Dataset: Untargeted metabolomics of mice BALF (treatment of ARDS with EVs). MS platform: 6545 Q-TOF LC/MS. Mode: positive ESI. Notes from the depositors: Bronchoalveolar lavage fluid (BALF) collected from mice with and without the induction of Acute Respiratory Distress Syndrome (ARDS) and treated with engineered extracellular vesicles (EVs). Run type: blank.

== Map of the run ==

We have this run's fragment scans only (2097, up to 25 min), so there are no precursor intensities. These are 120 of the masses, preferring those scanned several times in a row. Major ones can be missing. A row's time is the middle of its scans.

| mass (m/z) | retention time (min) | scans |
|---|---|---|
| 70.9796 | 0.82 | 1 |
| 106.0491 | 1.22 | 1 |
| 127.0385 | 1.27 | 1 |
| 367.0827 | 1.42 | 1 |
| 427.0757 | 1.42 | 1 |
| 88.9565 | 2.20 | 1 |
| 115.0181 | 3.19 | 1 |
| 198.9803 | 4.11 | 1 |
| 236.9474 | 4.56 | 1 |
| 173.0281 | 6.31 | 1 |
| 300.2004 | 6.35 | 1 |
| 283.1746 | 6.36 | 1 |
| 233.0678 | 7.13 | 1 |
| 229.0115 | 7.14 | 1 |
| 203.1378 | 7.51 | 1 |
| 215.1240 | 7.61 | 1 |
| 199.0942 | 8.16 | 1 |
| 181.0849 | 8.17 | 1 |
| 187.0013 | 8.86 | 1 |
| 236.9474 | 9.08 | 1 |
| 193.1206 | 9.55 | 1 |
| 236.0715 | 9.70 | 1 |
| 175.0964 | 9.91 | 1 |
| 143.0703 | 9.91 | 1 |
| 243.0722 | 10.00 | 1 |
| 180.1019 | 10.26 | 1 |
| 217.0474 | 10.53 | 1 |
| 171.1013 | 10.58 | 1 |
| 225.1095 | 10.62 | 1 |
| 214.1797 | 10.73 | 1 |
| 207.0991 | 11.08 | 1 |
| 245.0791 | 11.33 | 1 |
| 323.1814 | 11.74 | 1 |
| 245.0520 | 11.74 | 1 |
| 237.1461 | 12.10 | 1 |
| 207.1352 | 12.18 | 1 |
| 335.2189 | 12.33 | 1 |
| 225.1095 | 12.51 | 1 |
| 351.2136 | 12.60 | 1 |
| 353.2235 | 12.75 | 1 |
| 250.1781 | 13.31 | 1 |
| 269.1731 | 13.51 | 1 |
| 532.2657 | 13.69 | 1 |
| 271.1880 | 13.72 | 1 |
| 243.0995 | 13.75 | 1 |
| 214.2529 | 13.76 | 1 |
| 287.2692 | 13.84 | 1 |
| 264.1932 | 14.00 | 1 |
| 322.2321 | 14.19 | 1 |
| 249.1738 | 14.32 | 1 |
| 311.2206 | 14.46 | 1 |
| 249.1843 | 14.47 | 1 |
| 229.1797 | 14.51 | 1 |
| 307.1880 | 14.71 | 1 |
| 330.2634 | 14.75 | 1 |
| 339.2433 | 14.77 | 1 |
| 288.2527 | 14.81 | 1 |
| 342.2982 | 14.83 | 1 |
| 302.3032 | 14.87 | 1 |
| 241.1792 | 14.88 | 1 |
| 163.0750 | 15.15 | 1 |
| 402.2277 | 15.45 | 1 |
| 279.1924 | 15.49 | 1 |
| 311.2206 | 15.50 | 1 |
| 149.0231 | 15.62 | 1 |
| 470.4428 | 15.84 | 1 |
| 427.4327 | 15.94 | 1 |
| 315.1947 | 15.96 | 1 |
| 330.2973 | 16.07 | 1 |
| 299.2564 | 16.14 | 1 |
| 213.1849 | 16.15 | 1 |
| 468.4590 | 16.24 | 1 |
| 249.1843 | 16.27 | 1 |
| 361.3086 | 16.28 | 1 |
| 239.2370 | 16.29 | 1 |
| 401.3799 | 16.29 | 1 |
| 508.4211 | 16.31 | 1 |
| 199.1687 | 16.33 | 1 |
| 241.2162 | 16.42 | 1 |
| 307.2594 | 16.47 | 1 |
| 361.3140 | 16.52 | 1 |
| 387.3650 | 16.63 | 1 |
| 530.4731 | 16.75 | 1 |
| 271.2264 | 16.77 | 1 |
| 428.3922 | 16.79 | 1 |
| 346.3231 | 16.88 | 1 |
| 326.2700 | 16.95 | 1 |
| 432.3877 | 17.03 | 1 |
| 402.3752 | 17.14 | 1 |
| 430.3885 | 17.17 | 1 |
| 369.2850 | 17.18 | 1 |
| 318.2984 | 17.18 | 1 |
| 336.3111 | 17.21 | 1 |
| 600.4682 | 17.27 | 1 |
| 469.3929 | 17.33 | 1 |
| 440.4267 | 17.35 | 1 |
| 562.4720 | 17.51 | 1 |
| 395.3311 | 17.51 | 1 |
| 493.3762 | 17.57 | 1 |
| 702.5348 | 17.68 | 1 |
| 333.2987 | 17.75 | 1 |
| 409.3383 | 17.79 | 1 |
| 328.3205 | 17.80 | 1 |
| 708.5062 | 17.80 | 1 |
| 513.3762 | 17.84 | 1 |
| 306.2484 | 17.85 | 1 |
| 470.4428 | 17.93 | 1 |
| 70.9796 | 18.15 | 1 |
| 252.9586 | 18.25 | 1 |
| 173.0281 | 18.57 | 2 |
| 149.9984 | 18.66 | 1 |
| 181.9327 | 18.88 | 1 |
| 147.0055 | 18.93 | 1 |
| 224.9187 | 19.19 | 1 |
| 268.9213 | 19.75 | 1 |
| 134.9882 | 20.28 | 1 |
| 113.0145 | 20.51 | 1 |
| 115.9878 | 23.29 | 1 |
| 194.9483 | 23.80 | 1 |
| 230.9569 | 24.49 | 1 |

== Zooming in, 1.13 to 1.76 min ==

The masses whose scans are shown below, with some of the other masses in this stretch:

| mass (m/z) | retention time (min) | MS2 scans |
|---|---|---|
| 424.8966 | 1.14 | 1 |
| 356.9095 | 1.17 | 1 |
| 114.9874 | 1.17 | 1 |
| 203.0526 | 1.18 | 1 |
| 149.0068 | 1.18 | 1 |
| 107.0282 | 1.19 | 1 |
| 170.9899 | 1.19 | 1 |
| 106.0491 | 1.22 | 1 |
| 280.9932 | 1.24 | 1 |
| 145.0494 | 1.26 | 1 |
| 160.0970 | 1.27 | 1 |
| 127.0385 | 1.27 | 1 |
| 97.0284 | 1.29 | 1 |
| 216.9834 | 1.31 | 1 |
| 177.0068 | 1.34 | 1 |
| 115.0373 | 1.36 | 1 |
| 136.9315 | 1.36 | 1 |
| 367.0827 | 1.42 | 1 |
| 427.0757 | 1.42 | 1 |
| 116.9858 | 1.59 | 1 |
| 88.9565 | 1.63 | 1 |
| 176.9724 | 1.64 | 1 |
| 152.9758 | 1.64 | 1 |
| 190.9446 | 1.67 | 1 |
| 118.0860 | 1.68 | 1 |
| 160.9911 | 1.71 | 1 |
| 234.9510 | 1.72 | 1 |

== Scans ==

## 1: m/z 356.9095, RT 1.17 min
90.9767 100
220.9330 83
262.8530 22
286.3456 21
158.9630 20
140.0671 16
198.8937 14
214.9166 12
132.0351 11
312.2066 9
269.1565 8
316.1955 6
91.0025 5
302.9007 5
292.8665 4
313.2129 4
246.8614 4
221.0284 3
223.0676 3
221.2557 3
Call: Likely inorganic or metal-containing ion.

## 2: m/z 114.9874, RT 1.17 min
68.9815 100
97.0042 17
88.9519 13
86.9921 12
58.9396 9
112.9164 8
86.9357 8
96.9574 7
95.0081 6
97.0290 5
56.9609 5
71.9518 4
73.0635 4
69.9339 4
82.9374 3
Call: Likely inorganic or metal-containing ion.

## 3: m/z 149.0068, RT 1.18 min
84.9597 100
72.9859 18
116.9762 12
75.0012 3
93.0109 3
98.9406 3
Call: Likely inorganic or metal-containing ion.

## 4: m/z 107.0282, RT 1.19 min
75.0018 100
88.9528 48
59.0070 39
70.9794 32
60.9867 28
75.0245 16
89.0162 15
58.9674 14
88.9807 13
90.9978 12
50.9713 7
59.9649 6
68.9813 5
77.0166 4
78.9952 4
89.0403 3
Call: Mass differences fit CH4O to 75.0018, C2H6O to 60.9867. No confident formula. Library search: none.

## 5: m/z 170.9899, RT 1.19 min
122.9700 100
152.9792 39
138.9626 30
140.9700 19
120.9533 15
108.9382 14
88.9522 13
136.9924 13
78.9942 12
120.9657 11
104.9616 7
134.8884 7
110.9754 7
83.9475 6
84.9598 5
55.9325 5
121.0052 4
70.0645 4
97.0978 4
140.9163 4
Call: Likely inorganic or metal-containing ion.

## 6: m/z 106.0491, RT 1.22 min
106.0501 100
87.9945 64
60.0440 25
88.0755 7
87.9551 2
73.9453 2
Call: Mass differences fit CH2O2 to 60.0440. Small ions: 60.0440 C2H6NO+. No confident formula. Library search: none.

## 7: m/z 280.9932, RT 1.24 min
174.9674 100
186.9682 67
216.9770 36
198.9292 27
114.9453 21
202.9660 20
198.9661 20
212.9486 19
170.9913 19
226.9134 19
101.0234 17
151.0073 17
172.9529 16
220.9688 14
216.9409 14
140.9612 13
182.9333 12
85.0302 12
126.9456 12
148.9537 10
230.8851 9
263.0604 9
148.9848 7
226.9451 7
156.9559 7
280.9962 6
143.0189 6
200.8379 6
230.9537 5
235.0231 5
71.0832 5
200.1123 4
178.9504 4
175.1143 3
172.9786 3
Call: Mass differences fit CH2O2 + H2O to 216.9770. No confident formula. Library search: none.

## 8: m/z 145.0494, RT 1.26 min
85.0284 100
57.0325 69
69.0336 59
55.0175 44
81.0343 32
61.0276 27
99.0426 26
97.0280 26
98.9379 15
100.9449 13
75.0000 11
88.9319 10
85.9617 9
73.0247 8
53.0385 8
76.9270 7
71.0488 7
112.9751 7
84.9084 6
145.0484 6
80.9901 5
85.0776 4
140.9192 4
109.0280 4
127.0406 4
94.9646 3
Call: Ion formula C6H9O4+; adduct and structure open.
Peak assignments:
m/z 53.0385 C4H5+
m/z 55.0175 C3H3O+
m/z 57.0325 C3H5O+
m/z 61.0276 C2H5O2+
m/z 69.0336 C4H5O+
m/z 71.0488 C4H7O+
m/z 81.0343 C5H5O+
m/z 85.0284 C4H5O2+
m/z 97.0280 C5H5O2+
m/z 109.0280 C6H5O2+
m/z 145.0484 C6H9O4+ precursor

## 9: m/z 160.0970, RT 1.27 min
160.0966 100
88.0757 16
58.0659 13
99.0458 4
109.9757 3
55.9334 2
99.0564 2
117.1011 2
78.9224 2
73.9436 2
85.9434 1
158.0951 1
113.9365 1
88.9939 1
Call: Ion C7H14NO3+, likely [M+H]+ of C7H13NO3; structure open.
Peak assignments:
m/z 58.0659 C3H8N+
m/z 88.0757 C4H10NO+
Candidates, with the chance of each:
2-[hydroxymethyl(methyl)amino]ethyl prop-2-enoate, C=CC(=O)OCCN(C)CO as [M+H]+, p=0.10
4-hydroxy-1,1-dimethyl-3-pyrrolidin-1-iumcarboxylic acid, C[N+]1(C)CC(O)C(C(=O)O)C1 as [M]+, p=0.07
3,7,9-trioxabicyclo[3.3.1]nonan-1-ylmethanamine, NCC12COCC(COC1)O2 as [M+H]+, p=0.05
something else, p=0.78

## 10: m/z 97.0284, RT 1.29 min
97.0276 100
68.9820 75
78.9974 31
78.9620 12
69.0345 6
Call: Ion formula probably C5H5O2+. This ion alone may not settle the call.

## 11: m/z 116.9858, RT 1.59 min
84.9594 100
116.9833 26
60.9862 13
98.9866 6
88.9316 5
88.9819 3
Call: Likely inorganic or metal-containing ion.

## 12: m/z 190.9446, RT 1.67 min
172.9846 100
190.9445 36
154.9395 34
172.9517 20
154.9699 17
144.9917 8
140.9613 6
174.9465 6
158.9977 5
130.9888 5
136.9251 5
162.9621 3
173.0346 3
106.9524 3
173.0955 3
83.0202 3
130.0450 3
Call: Likely inorganic or metal-containing ion.

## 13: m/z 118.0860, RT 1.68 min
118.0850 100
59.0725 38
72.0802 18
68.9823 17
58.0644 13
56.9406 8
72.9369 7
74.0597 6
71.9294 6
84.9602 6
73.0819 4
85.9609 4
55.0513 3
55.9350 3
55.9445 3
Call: Ion formula C5H12NO2+; adduct and structure open. Likely class: Carboxylic acids and derivatives.
Peak assignments:
m/z 58.0644 C3H8N+
m/z 72.0802 C4H10N+
m/z 74.0597 C3H8NO+

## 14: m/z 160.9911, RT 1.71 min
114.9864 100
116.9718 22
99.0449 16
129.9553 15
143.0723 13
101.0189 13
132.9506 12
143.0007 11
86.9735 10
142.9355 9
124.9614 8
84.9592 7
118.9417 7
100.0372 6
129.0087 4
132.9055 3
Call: Mass differences fit CH2O2 to 114.9864. No confident formula. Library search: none.

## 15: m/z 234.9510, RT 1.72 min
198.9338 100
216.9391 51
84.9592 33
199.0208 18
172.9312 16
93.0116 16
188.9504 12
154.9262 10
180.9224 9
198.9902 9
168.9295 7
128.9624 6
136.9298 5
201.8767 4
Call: Likely inorganic or metal-containing ion.

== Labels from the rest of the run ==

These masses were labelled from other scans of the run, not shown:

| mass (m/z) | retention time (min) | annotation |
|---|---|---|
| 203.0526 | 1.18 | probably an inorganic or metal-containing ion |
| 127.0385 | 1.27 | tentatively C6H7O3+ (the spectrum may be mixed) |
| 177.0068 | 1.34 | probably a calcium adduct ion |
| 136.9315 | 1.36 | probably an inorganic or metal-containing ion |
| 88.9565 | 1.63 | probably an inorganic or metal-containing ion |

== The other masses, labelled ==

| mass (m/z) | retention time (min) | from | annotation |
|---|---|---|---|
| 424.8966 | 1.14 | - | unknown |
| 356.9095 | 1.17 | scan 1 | probably an inorganic or metal-containing ion |
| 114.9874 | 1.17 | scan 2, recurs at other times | probably an inorganic or metal-containing ion (perhaps background, or a peak's tail) |
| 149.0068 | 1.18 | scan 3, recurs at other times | probably an inorganic or metal-containing ion (perhaps background, or a peak's tail) |
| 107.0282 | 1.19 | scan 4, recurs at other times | unknown (perhaps background, or a peak's tail) |
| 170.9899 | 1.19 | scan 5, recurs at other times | probably an inorganic or metal-containing ion (perhaps background, or a peak's tail) |
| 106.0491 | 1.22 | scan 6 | unknown |
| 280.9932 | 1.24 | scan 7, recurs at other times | unknown (perhaps background, or a peak's tail) |
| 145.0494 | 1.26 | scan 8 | C6H9O4+ |
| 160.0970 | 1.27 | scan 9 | probably C7H13NO3 [M+H]+ |
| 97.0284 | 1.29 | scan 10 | tentatively C5H5O2+ |
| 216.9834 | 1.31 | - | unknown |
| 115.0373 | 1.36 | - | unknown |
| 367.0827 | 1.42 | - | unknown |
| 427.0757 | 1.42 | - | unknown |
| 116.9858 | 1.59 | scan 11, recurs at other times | probably an inorganic or metal-containing ion (perhaps background, or a peak's tail) |
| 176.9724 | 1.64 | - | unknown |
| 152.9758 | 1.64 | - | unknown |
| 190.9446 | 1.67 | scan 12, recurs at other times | probably an inorganic or metal-containing ion (perhaps background, or a peak's tail) |
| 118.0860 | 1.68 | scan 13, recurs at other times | C5H12NO2+ (perhaps background, or a peak's tail) |
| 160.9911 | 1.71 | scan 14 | unknown |
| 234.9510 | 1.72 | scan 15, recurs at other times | probably an inorganic or metal-containing ion (perhaps background, or a peak's tail) |